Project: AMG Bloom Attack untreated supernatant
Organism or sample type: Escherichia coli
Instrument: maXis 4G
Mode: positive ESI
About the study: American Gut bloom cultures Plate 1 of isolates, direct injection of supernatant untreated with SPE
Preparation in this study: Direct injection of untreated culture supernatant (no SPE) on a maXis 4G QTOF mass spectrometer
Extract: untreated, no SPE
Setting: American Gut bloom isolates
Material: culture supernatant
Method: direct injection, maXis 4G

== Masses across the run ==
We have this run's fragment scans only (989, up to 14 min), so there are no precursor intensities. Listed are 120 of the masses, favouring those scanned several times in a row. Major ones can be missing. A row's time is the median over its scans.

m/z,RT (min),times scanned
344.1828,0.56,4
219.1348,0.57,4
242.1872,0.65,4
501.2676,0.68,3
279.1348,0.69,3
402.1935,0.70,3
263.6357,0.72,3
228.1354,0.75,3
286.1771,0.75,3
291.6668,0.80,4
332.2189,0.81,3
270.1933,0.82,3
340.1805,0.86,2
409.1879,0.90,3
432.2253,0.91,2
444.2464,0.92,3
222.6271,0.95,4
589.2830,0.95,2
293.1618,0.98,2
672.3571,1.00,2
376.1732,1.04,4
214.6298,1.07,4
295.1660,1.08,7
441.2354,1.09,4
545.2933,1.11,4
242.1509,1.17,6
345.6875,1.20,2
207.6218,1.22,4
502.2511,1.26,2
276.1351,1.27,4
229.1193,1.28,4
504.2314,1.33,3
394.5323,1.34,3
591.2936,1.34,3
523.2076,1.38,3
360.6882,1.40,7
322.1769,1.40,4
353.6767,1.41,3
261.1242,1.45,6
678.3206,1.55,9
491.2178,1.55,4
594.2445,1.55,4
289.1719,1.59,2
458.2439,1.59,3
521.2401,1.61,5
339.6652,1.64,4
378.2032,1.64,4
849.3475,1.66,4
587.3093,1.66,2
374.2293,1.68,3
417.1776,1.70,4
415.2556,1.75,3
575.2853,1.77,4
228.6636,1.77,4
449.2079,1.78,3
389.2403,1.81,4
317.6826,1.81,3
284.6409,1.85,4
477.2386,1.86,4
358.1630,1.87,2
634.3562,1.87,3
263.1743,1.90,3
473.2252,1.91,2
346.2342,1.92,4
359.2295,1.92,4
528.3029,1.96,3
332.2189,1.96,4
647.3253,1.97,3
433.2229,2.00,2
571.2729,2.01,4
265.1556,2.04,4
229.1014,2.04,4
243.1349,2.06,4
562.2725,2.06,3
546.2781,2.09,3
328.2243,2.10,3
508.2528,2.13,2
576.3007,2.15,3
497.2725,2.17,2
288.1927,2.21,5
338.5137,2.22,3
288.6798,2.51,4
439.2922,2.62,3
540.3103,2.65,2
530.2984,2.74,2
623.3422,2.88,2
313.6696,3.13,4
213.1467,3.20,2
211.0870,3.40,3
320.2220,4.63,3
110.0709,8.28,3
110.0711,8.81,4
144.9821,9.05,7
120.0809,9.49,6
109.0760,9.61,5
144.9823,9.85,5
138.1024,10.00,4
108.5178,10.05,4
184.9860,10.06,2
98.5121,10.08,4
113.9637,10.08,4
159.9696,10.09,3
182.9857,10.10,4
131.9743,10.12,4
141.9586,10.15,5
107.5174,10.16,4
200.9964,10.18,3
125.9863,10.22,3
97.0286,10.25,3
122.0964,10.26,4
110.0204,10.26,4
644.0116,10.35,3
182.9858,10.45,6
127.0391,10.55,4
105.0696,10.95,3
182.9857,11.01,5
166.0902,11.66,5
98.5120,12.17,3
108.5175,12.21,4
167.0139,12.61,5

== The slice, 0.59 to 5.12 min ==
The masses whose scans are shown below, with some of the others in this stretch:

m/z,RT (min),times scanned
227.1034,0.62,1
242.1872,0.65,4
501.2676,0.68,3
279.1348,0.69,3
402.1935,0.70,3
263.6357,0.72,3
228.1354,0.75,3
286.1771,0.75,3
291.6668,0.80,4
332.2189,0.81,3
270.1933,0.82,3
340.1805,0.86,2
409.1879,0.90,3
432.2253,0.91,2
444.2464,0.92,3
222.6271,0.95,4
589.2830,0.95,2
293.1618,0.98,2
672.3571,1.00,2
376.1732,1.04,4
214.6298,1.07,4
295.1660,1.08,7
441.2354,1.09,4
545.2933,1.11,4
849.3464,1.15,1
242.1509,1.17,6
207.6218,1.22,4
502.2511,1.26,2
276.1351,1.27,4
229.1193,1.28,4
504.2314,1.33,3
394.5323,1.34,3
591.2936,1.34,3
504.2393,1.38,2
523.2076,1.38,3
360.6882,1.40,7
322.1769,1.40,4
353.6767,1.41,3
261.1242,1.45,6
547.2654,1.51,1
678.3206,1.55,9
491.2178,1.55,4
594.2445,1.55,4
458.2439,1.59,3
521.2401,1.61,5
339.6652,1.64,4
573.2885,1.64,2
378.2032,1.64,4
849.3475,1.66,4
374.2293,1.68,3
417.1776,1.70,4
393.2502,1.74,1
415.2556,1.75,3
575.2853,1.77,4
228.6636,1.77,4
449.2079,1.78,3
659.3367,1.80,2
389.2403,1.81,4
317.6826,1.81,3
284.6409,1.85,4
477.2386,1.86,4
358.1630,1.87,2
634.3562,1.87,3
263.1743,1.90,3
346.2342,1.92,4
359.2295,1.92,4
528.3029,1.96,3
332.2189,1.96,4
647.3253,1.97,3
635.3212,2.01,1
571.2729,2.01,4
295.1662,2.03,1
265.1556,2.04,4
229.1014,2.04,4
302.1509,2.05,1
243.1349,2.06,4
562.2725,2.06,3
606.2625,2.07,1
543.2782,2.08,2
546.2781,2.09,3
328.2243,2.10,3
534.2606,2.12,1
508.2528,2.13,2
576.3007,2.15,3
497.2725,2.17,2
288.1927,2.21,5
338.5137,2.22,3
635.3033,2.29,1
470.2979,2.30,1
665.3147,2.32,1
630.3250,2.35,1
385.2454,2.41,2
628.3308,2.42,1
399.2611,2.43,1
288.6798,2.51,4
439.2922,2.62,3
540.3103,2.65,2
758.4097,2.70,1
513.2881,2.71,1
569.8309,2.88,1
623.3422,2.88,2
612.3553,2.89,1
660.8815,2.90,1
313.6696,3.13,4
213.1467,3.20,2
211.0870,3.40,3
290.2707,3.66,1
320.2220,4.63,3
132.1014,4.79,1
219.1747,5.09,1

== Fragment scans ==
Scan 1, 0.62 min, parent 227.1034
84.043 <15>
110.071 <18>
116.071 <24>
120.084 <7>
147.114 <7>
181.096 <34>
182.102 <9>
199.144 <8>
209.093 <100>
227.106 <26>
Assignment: The ion is C10H15N2O4+. A better scan would help confirm this.
Fragment ions:
- m/z 116.071 C5H10NO2+
- m/z 181.096 C9H13N2O2+
- m/z 209.093 C10H13N2O3+

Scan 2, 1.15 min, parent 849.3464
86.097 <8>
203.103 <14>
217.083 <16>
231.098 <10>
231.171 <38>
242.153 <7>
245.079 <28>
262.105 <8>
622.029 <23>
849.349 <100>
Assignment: Best ion formula, uncertain: C33H53N8O18+.
Fragment ions:
- m/z 86.097 C5H12N+
- m/z 231.171 C11H23N2O3+
- m/z 245.079 C10H9N6O2+
- m/z 849.349 C33H53N8O18+ (precursor)

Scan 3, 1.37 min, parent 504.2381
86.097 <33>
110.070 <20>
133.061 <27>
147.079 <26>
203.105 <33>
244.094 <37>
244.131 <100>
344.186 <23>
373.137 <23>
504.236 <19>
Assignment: Low-mass fragments fit 86.097 C5H12N+. Possible markers: 86.097 (leucine or isoleucine immonium).

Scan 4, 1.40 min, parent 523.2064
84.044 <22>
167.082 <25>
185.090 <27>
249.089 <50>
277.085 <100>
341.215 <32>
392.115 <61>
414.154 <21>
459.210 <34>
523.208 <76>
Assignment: Ion C20H35N4O10S+, likely [M+H]+ of C20H34N4O10S; structure open. Likely class: Polypeptides.
Fragment ions:
- m/z 84.044 C4H6NO+
- m/z 167.082 C8H11N2O2+
- m/z 249.089 C12H13N2O4+
- m/z 523.208 C20H35N4O10S+ (precursor)

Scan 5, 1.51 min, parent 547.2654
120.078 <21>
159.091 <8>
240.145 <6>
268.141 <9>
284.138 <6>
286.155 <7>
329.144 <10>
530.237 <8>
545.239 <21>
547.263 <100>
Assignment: Neutral losses: NH3 to 530.237.

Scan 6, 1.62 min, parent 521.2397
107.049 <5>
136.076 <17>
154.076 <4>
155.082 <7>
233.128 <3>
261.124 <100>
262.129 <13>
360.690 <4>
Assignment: The ion is C28H33N4O6+.
Fragment ions:
- m/z 107.049 C7H7O+
- m/z 136.076 C8H10NO+
- m/z 155.082 C7H11N2O2+
- m/z 261.124 C14H17N2O3+

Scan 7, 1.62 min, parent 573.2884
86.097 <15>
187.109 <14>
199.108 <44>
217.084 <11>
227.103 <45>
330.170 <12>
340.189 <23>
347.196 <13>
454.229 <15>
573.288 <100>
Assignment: Ion C24H41N6O10+, likely [M+H]+ of C24H40N6O10; structure open.
Fragment ions:
- m/z 86.097 C5H12N+
- m/z 187.109 C8H15N2O3+
- m/z 199.108 C9H15N2O3+
- m/z 217.084 C9H9N6O+
- m/z 330.170 C19H24NO4+
- m/z 347.196 C19H27N2O4+
- m/z 454.229 C20H32N5O7+
- m/z 573.288 C24H41N6O10+ (precursor)
Candidates for C24H40N6O10 [M+H]+, with the chance of each:
- CC(C)CC(NC(=O)C(CCC(=O)O)NC(=O)C1CCCN1)C(=O)NC(CC(N)=O)C(=O)NC(C(=O)O)C(C)O (in silico) 11%
- something else 89%

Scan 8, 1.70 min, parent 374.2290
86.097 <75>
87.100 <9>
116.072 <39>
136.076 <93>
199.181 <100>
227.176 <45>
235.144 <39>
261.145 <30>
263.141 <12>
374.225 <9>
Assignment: Ion C17H32N3O6+, likely [M+H]+ of C17H31N3O6; structure open.
Fragment ions:
- m/z 86.097 C5H12N+
- m/z 116.072 C5H10NO2+
- m/z 136.076 C8H10NO+
- m/z 199.181 C11H23N2O+
- m/z 227.176 C12H23N2O2+
- m/z 261.145 C11H21N2O5+
- m/z 263.141 C14H19N2O3+
- m/z 374.225 C17H32N3O6+ (precursor)
Candidates for C17H31N3O6 [M+H]+, with the chance of each:
- Leu-Leu-Glu, CC(C)CC(N)C(=O)NC(CC(C)C)C(=O)NC(CCC(=O)O)C(=O)O 9%
- Leu-Ile-Glu, CCC(C)C(NC(=O)C(N)CC(C)C)C(=O)NC(CCC(=O)O)C(=O)O 6%
- Ile-Leu-Glu, CCC(C)C(N)C(=O)NC(CC(C)C)C(=O)NC(CCC(=O)O)C(=O)O 5%
- Ile-Ile-Glu, CCC(C)C(N)C(=O)NC(C(=O)NC(CCC(=O)O)C(=O)O)C(C)CC 4%
- something else 76%

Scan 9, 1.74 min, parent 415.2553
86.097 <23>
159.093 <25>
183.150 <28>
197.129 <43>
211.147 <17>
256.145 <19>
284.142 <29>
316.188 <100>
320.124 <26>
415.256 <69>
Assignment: Ion C19H35N4O6+, likely [M+H]+ of C19H34N4O6; structure open. Likely class: Polypeptides.
Fragment ions:
- m/z 86.097 C5H12N+
- m/z 183.150 C10H19N2O+
- m/z 197.129 C10H17N2O2+
- m/z 256.145 C17H20O2+•
- m/z 316.188 C14H26N3O5+
- m/z 415.256 C19H35N4O6+ (precursor)

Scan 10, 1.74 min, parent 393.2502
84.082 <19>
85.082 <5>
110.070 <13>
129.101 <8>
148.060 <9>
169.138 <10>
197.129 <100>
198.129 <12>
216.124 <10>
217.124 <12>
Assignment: Best ion formula, uncertain: C20H33N4O4+.
Fragment ions:
- m/z 84.082 C5H10N+
- m/z 148.060 C5H10NO4+
- m/z 197.129 C10H17N2O2+
- m/z 198.129 C14H16N+
- m/z 216.124 C10H18NO4+
- m/z 217.124 C14H17O2+

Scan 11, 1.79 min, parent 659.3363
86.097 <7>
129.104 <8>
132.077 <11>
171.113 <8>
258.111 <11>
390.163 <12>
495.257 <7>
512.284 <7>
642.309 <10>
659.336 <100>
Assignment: Ion C27H47N8O11+, likely [M+H]+ of C27H46N8O11; structure open. A better scan would help confirm this.
Fragment ions:
- m/z 86.097 C5H12N+
- m/z 132.077 C4H10N3O2+
- m/z 171.113 C8H15N2O2+
- m/z 390.163 C14H24N5O8+
- m/z 642.309 C27H44N7O11+
- m/z 659.336 C27H47N8O11+ (precursor)

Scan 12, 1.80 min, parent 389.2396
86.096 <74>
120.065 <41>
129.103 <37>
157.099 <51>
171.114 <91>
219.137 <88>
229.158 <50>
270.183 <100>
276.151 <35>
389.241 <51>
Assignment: Ion C17H33N4O6+, likely [M+H]+ of C17H32N4O6; structure open.
Fragment ions:
- m/z 86.096 C5H12N+
- m/z 120.065 C4H10NO3+
- m/z 129.103 C6H13N2O+
- m/z 171.114 C8H15N2O2+
- m/z 219.137 C14H19O2+
- m/z 389.241 C17H33N4O6+ (precursor)

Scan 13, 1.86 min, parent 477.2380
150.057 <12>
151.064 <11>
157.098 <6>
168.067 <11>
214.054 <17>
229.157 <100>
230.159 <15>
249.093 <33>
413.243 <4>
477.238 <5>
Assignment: Ion C20H37N4O7S+, likely [M+H]+ of C20H36N4O7S; structure open.
Fragment ions:
- m/z 157.098 C7H13N2O2+
- m/z 214.054 C9H12NO3S+
- m/z 229.157 C14H19N3+•
- m/z 477.238 C20H37N4O7S+ (precursor)
Candidates for C20H36N4O7S [M+H]+, with the chance of each:
- CCC(C)C(NC(=O)C1CCCN1C(=O)C(CCS(C)=O)NC(=O)C(N)C(C)O)C(=O)O (in silico) 8%
- CC(C)CC(NC(=O)C1CCCN1C(=O)C(CCS(C)=O)NC(=O)C(N)C(C)O)C(=O)O (in silico) 3%
- something else 89%

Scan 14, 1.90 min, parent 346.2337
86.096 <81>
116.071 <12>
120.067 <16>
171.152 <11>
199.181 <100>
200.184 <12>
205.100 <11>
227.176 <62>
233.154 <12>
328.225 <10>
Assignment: Ion C16H32N3O5+, likely [M+H]+ of C16H31N3O5; structure open.
Fragment ions:
- m/z 86.096 C5H12N+
- m/z 116.071 C5H10NO2+
- m/z 199.181 C11H23N2O+
- m/z 227.176 C12H23N2O2+
- m/z 233.154 C15H21O2+
- m/z 328.225 C16H30N3O4+

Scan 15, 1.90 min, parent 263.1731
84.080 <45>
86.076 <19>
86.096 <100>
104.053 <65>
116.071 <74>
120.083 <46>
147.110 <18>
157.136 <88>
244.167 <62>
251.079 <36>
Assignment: Low-mass fragments fit 116.071 C5H10NO2+, 86.096 C5H12N+, 84.080 C5H10N+. Possible markers: 86.096 (leucine or isoleucine immonium), 84.080 (lysine or pipecolate immonium).

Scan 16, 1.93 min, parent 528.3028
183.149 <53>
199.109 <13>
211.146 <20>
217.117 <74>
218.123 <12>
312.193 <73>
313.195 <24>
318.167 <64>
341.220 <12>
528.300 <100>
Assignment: Ion C24H42N5O8+, likely [M+H]+ of C24H41N5O8; structure open.
Fragment ions:
- m/z 183.149 C10H19N2O+
- m/z 199.109 C9H15N2O3+
- m/z 211.146 C11H19N2O2+
- m/z 312.193 C15H26N3O4+
- m/z 318.167 C13H24N3O6+
- m/z 341.220 C16H29N4O4+
- m/z 528.300 C24H42N5O8+ (precursor)
Candidates for C24H41N5O8 [M+H]+, with the chance of each:
- CCC(C)C(NC(=O)C1CCCN1)C(=O)NC(C(=O)N1CCCC1C(=O)NC(C(=O)O)C(C)O)C(C)O (in silico) 8%
- CC(C)CC(NC(=O)C1CCCN1)C(=O)NC(C(=O)N1CCCC1C(=O)NC(C(=O)O)C(C)O)C(C)O (in silico) 5%
- something else 87%

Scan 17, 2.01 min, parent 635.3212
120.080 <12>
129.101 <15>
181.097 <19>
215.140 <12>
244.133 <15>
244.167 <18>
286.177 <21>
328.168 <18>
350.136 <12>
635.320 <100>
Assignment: Ion C31H40FN10O4+; neutral C31H39FN10O4, RDBE 17; structure open.
Fragment ions:
- m/z 120.080 C8H10N+
- m/z 129.101 C6H13N2O+
- m/z 215.140 C10H19N2O3+
- m/z 244.167 C9H19FN7+
- m/z 635.320 C31H40FN10O4+ (precursor)

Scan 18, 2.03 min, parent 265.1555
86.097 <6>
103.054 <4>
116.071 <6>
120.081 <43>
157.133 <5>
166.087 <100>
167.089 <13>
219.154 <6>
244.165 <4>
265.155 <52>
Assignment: The ion is C14H21N2O3+.
Fragment ions:
- m/z 86.097 C5H12N+
- m/z 116.071 C5H10NO2+
- m/z 120.081 C8H10N+
- m/z 157.133 C8H17N2O+
- m/z 166.087 C9H12NO2+
- m/z 265.155 C14H21N2O3+ (precursor)

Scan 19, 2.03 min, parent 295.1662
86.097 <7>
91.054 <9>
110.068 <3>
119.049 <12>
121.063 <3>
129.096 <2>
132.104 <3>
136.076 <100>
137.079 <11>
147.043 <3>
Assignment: C15H22N2O4, seen as [M+H]+. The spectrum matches H-Tyr-Leu-OH, CC(C)CC(NC(=O)C(N)Cc1ccc(O)cc1)C(=O)O (MSI level 2). Ambiguous: H-Tyr-Ile-OH (CCC(C)C(NC(=O)C(N)Cc1ccc(O)cc1)C(=O)O) fits too.
Fragment ions:
- m/z 86.097 C5H12N+
- m/z 91.054 C7H7+
- m/z 119.049 C8H7O+
- m/z 136.076 C8H10NO+

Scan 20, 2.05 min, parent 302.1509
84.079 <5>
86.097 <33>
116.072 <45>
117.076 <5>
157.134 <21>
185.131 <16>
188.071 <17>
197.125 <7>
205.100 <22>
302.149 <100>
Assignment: Ion C16H20N3O3+, likely [M+H]+ of C16H19N3O3; structure open.
Fragment ions:
- m/z 86.097 C5H12N+
- m/z 116.072 C5H10NO2+
- m/z 188.071 C11H10NO2+
- m/z 302.149 C16H20N3O3+ (precursor)
Candidates for C16H19N3O3 [M+H]+, with the chance of each:
- prolyltryptophan, O=C(O)C(Cc1c[nH]c2ccccc12)NC(=O)C1CCCN1 47%
- trp-pro, NC(Cc1c[nH]c2ccccc12)C(=O)N1CCCC1C(=O)O 6%
- something else 47%

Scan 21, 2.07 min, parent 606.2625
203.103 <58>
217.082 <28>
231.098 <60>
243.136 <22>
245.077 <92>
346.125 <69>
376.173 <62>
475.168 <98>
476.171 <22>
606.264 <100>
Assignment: Ion C24H40N5O13+, likely [M+H]+ of C24H39N5O13; structure open.
Fragment ions:
- m/z 203.103 C8H15N2O4+
- m/z 217.082 C8H13N2O5+
- m/z 231.098 C9H15N2O5+
- m/z 243.136 C11H19N2O4+
- m/z 245.077 C9H13N2O6+
- m/z 346.125 C13H20N3O8+
- m/z 475.168 C18H27N4O11+
- m/z 606.264 C24H40N5O13+ (precursor)
Candidates for C24H39N5O13 [M+H]+, with the chance of each:
- CCC(C)C(NC(=O)C(CCC(=O)O)NC(=O)C(CC(=O)O)NC(=O)C(CCC(=O)O)NC(=O)C(N)C(C)O)C(=O)O (in silico) 6%
- CC(C)CC(NC(=O)C(CCC(=O)O)NC(=O)C(CC(=O)O)NC(=O)C(CCC(=O)O)NC(=O)C(N)C(C)O)C(=O)O (in silico) 4%
- something else 90%

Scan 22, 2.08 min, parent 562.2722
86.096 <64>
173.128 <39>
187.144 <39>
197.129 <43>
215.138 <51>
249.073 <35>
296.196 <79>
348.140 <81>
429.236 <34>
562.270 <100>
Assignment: Ion C23H40N5O11+, likely [M+H]+ of C23H39N5O11; structure open. Likely class: Carboxylic acids and derivatives.
Fragment ions:
- m/z 86.096 C5H12N+
- m/z 173.128 C8H17N2O2+
- m/z 187.144 C9H19N2O2+
- m/z 197.129 C10H17N2O2+
- m/z 249.073 C8H13N2O7+
- m/z 296.196 C15H26N3O3+
- m/z 348.140 C13H22N3O8+
- m/z 429.236 C19H33N4O7+
- m/z 562.270 C23H40N5O11+ (precursor)

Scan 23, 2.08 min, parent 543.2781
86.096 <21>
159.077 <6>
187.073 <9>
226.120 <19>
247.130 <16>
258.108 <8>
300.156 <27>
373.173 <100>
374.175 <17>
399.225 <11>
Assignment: Ion C23H39N6O9+, likely [M+H]+ of C23H38N6O9; structure open.
Fragment ions:
- m/z 86.096 C5H12N+
- m/z 159.077 C6H11N2O3+
- m/z 187.073 C8H7N6+
- m/z 226.120 C10H16N3O3+
- m/z 258.108 C10H16N3O5+
- m/z 300.156 C13H22N3O5+
- m/z 373.173 C15H25N4O7+
- m/z 399.225 C18H31N4O6+

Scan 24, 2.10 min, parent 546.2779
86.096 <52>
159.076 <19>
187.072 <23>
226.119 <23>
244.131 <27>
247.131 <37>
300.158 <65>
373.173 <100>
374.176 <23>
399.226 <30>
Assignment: Ion C23H40N5O10+, likely [M+H]+ of C23H39N5O10; structure open.
Fragment ions:
- m/z 86.096 C5H12N+
- m/z 159.076 C6H11N2O3+
- m/z 187.072 C7H11N2O4+
- m/z 226.119 C10H16N3O3+
- m/z 247.131 C13H17N3O2+•
- m/z 373.173 C15H25N4O7+

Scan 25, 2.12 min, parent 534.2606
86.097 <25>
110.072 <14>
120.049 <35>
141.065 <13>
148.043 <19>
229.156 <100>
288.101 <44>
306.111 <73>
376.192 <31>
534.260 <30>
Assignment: Ion C22H40N5O8S+, likely [M+H]+ of C22H39N5O8S; structure open.
Fragment ions:
- m/z 86.097 C5H12N+
- m/z 110.072 C5H8N3+
- m/z 120.049 C4H10NOS+
- m/z 141.065 C6H9N2O2+
- m/z 148.043 C5H10NO2S+
- m/z 229.156 C11H21N2O3+
- m/z 306.111 C11H20N3O5S+
- m/z 534.260 C22H40N5O8S+ (precursor)

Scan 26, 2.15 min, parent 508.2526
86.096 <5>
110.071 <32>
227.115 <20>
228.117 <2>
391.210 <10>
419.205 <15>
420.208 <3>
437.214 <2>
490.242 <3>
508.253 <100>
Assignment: Ion C22H34N7O7+, likely [M+H]+ of C22H33N7O7; structure open.
Fragment ions:
- m/z 86.096 C5H12N+
- m/z 110.071 C5H8N3+
- m/z 227.115 C9H15N4O3+
- m/z 391.210 C18H27N6O4+
- m/z 419.205 C19H27N6O5+
- m/z 437.214 C19H29N6O6+
- m/z 490.242 C22H32N7O6+
- m/z 508.253 C22H34N7O7+ (precursor)
Candidates for C22H33N7O7 [M+H]+, with the chance of each:
- CCC(C)C(NC(=O)CNC(=O)C1CCC(=O)N1)C(=O)NC(Cc1cnc[nH]1)C(=O)NC(C)C(=O)O (in silico) 21%
- something else 79%

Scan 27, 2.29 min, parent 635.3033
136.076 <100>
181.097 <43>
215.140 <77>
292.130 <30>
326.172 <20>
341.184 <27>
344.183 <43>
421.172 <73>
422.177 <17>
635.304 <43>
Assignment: Ion C29H43N6O10+, likely [M+H]+ of C29H42N6O10; structure open. Likely class: Carboxylic acids and derivatives.
Fragment ions:
- m/z 136.076 C8H10NO+
- m/z 181.097 C9H13N2O2+
- m/z 215.140 C10H19N2O3+
- m/z 292.130 C14H18N3O4+
- m/z 326.172 C15H24N3O5+
- m/z 344.183 C15H26N3O6+
- m/z 421.172 C19H25N4O7+
- m/z 635.304 C29H43N6O10+ (precursor)
Candidates for C29H42N6O10 [M+H]+, with the chance of each:
- CC(C)C(NC(=O)C1CCCN1C(=O)C(CCC(=O)O)NC(=O)C(CCC(N)=O)NC(=O)C(N)Cc1ccc(O)cc1)C(=O)O (in silico) 23%
- something else 77%

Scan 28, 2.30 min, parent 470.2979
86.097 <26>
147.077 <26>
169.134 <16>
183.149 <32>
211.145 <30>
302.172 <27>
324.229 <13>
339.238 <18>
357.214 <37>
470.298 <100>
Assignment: Ion C22H40N5O6+, likely [M+H]+ of C22H39N5O6; structure open.
Fragment ions:
- m/z 86.097 C5H12N+
- m/z 147.077 C5H11N2O3+
- m/z 169.134 C9H17N2O+
- m/z 183.149 C10H19N2O+
- m/z 211.145 C11H19N2O2+
- m/z 302.172 C13H24N3O5+
- m/z 324.229 C17H30N3O3+
- m/z 339.238 C17H31N4O3+
- m/z 357.214 C16H29N4O5+
- m/z 470.298 C22H40N5O6+ (precursor)

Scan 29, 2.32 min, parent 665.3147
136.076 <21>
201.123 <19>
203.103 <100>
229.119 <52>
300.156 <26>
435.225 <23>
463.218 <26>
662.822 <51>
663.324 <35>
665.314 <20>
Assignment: Ion C30H45N6O11+, likely [M+H]+ of C30H44N6O11; structure open.
Fragment ions:
- m/z 136.076 C8H10NO+
- m/z 201.123 C9H17N2O3+
- m/z 300.156 C13H22N3O5+
- m/z 665.314 C30H45N6O11+ (precursor)

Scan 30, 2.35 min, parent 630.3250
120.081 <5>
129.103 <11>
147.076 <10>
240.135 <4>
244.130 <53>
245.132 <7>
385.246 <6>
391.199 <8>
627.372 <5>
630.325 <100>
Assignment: Ion C30H44N7O8+, likely [M+H]+ of C30H43N7O8; structure open.
Fragment ions:
- m/z 120.081 C8H10N+
- m/z 129.103 C6H13N2O+
- m/z 147.076 C5H11N2O3+
- m/z 240.135 C11H18N3O3+
- m/z 385.246 C18H33N4O5+
- m/z 391.199 C19H27N4O5+
- m/z 630.325 C30H44N7O8+ (precursor)
Candidates for C30H43N7O8 [M+H]+, with the chance of each:
- NCCCCC(NC(=O)C1CCC(=O)N1)C(=O)NC(Cc1ccccc1)C(=O)N1CCCC1C(=O)NC(CCC(N)=O)C(=O)O (in silico) 20%
- something else 80%

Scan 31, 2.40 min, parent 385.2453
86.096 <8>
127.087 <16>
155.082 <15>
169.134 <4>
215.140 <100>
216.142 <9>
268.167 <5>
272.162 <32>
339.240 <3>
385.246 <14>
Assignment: The ion is C18H33N4O5+. Likely class: Polypeptides. Possibly formed in the source.
Fragment ions:
- m/z 86.096 C5H12N+
- m/z 127.087 C6H11N2O+
- m/z 155.082 C7H11N2O2+
- m/z 215.140 C10H19N2O3+
- m/z 268.167 C13H22N3O3+
- m/z 272.162 C12H22N3O4+
- m/z 385.246 C18H33N4O5+ (precursor)

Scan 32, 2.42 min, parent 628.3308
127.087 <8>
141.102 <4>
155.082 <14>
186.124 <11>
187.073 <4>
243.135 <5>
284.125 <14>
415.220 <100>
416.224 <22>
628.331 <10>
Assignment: Ion C27H46N7O10+, likely [M+H]+ of C27H45N7O10; structure open.
Fragment ions:
- m/z 127.087 C6H11N2O+
- m/z 141.102 C7H13N2O+
- m/z 155.082 C7H11N2O2+
- m/z 186.124 C8H16N3O2+
- m/z 415.220 C18H31N4O7+
- m/z 628.331 C27H46N7O10+ (precursor)
Candidates for C27H45N7O10 [M+H]+, with the chance of each:
- CCC(C)C(NC(=O)C(CCC(=O)O)NC(=O)CNC(=O)C1CCCN1C(=O)C(NC(=O)C(N)CC(N)=O)C(C)C)C(=O)O (in silico) 8%
- CC(C)CC(NC(=O)C(CCC(=O)O)NC(=O)CNC(=O)C1CCCN1C(=O)C(NC(=O)C(N)CC(N)=O)C(C)C)C(=O)O (in silico) 3%
- something else 89%

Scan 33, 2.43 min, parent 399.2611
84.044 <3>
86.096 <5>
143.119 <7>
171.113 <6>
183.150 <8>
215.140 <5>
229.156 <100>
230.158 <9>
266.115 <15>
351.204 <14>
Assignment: Ion C19H35N4O5+, likely [M+H]+ of C19H34N4O5; structure open.
Fragment ions:
- m/z 86.096 C5H12N+
- m/z 143.119 C7H15N2O+
- m/z 171.113 C8H15N2O2+
- m/z 183.150 C10H19N2O+
- m/z 215.140 C10H19N2O3+
- m/z 229.156 C11H21N2O3+
- m/z 266.115 C14H18O5+•
Candidates for C19H34N4O5 [M+H]+, with the chance of each:
- CCC(C)C(NC(=O)C1CCCN1C(=O)C(NC(=O)C(C)N)C(C)C)C(=O)O 10%
- something else 90%

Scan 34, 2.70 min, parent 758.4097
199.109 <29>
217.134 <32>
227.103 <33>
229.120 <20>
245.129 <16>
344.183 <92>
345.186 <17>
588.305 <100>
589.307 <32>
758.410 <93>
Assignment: Ion C37H56N7O10+, likely [M+H]+ of C37H55N7O10; structure open.
Fragment ions:
- m/z 199.109 C9H15N2O3+
- m/z 217.134 C13H17N2O+
- m/z 245.129 C14H17N2O2+
- m/z 758.410 C37H56N7O10+ (precursor)
Candidates for C37H55N7O10 [M+H]+, with the chance of each:
- CC(NC(=O)C(N)C(C)C)C(=O)N1CCCC1C(=O)NC(Cc1ccccc1)C(=O)N1CCCC1C(=O)NC(CCC(=O)O)C(=O)NC(C(=O)O)C(C)C (in silico) 22%
- something else 78%

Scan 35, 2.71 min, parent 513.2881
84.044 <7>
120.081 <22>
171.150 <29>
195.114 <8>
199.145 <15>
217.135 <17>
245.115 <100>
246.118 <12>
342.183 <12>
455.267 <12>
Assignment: Low-mass fragments fit 171.150 C9H19N2O+, 120.081 C8H10N+, 84.044 C4H6NO+. Possible markers: 120.081 (phenylalanine immonium).

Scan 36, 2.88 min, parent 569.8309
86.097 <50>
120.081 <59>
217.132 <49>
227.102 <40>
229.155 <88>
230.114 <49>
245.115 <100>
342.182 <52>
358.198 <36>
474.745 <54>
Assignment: Low-mass fragments fit 120.081 C8H10N+, 86.097 C5H12N+. Possible markers: 120.081 (phenylalanine immonium), 86.097 (leucine or isoleucine immonium).

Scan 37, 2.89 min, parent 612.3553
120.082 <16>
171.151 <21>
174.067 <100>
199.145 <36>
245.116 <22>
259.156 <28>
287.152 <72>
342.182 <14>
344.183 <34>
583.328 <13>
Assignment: Low-mass fragments fit 120.082 C8H10N+. Possible markers: 120.082 (phenylalanine immonium).

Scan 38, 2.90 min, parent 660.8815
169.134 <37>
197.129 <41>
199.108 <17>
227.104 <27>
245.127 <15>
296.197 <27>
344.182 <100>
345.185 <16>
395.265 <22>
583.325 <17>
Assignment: Low-mass fragments fit 169.134 C9H17N2O+.

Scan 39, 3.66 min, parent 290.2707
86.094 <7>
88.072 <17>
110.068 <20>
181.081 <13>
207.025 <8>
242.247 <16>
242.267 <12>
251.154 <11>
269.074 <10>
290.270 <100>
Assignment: Best ion formula, uncertain: C16H36NO3+. A better scan would help confirm this.

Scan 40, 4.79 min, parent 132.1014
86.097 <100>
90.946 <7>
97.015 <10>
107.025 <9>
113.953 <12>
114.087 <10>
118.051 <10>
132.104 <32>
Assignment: Best ion formula, uncertain: C6H14NO2+.
Fragment ions:
- m/z 86.097 C5H12N+

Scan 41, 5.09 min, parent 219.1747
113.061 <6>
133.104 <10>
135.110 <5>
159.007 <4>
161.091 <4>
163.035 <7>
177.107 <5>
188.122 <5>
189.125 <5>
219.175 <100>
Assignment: The ion is C15H23O+. A better scan would help confirm this.

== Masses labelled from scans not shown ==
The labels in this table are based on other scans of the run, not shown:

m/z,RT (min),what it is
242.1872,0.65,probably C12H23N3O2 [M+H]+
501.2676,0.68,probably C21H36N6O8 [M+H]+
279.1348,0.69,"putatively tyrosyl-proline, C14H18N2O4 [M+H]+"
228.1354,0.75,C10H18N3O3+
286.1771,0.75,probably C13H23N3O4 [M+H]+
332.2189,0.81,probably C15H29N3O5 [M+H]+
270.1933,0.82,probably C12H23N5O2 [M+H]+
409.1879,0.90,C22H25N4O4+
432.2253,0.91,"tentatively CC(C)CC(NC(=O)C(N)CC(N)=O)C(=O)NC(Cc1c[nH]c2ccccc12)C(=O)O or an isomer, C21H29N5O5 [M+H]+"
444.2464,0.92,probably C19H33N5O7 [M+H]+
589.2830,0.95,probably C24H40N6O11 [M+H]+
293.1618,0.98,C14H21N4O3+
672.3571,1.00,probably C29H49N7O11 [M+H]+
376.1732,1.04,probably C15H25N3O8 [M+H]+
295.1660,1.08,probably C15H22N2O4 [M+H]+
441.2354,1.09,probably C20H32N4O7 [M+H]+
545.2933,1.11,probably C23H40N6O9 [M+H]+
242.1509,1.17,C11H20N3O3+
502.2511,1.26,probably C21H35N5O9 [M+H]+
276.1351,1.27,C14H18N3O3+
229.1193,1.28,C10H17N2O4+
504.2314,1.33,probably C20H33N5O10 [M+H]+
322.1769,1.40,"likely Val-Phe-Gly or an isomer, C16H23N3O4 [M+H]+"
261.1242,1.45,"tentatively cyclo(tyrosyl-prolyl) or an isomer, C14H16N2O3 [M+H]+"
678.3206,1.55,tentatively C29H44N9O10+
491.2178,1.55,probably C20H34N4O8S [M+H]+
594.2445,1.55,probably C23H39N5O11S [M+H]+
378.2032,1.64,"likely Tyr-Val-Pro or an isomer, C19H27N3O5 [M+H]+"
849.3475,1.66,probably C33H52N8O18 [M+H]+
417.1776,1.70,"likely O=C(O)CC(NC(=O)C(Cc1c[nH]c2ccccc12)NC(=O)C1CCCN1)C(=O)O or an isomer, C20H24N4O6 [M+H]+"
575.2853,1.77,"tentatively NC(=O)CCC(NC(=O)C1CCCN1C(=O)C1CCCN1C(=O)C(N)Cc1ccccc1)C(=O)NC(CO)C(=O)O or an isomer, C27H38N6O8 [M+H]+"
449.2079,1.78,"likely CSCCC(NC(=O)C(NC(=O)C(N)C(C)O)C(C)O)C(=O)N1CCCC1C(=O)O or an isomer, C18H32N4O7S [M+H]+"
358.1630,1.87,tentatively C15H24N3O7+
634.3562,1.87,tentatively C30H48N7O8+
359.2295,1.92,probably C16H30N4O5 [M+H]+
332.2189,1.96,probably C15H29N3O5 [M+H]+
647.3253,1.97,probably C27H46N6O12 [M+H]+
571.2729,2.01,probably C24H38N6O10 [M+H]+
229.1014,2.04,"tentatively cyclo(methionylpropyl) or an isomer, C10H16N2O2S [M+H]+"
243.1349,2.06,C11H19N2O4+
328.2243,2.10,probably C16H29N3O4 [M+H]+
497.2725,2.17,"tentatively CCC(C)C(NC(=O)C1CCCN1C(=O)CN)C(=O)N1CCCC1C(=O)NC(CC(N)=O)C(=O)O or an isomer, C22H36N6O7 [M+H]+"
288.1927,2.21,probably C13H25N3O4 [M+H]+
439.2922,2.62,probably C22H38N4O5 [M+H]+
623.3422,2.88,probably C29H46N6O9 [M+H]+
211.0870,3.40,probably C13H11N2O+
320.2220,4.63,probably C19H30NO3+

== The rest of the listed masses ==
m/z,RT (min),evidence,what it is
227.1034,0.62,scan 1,probably C10H15N2O4+
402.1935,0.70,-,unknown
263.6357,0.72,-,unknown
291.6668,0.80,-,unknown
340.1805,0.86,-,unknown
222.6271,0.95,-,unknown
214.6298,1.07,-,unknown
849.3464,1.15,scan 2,tentatively C33H53N8O18+
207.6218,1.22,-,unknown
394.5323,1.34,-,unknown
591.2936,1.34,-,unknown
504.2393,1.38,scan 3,unknown
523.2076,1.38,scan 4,probably C20H34N4O10S [M+H]+
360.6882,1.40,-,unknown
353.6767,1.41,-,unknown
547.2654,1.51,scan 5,unknown
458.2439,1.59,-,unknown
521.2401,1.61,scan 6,C28H33N4O6+
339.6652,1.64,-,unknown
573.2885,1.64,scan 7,probably C24H40N6O10 [M+H]+
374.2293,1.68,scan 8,probably C17H31N3O6 [M+H]+
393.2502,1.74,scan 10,tentatively C20H33N4O4+
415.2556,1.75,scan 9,probably C19H34N4O6 [M+H]+
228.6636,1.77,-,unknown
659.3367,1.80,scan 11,probably C27H46N8O11 [M+H]+
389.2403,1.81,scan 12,probably C17H32N4O6 [M+H]+
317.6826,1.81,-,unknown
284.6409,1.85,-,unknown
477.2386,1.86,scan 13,probably C20H36N4O7S [M+H]+
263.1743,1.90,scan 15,unknown
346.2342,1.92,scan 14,probably C16H31N3O5 [M+H]+
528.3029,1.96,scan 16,probably C24H41N5O8 [M+H]+
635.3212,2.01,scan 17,C31H40FN10O4+
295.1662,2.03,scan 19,"putatively H-Tyr-Leu-OH or an isomer, C15H22N2O4 [M+H]+"
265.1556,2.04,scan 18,C14H21N2O3+
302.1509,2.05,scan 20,probably C16H19N3O3 [M+H]+
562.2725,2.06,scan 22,probably C23H39N5O11 [M+H]+
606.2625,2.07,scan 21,probably C24H39N5O13 [M+H]+
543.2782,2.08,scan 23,probably C23H38N6O9 [M+H]+
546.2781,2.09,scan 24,probably C23H39N5O10 [M+H]+
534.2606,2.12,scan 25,probably C22H39N5O8S [M+H]+
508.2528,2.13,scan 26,probably C22H33N7O7 [M+H]+
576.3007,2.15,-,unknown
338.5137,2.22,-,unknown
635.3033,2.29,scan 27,probably C29H42N6O10 [M+H]+
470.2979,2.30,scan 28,probably C22H39N5O6 [M+H]+
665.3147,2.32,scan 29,probably C30H44N6O11 [M+H]+
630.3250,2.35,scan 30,probably C30H43N7O8 [M+H]+
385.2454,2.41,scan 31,C18H33N4O5+
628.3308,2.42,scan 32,probably C27H45N7O10 [M+H]+
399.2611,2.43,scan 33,probably C19H34N4O5 [M+H]+
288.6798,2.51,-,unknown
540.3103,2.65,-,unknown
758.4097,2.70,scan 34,probably C37H55N7O10 [M+H]+
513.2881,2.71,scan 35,unknown
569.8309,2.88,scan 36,unknown
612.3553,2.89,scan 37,unknown
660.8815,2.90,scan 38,unknown
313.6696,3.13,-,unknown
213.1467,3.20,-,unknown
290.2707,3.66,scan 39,tentatively C16H36NO3+
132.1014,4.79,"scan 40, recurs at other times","tentatively C6H14NO2+ (perhaps background, or a peak's tail)"
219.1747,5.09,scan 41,probably C15H23O+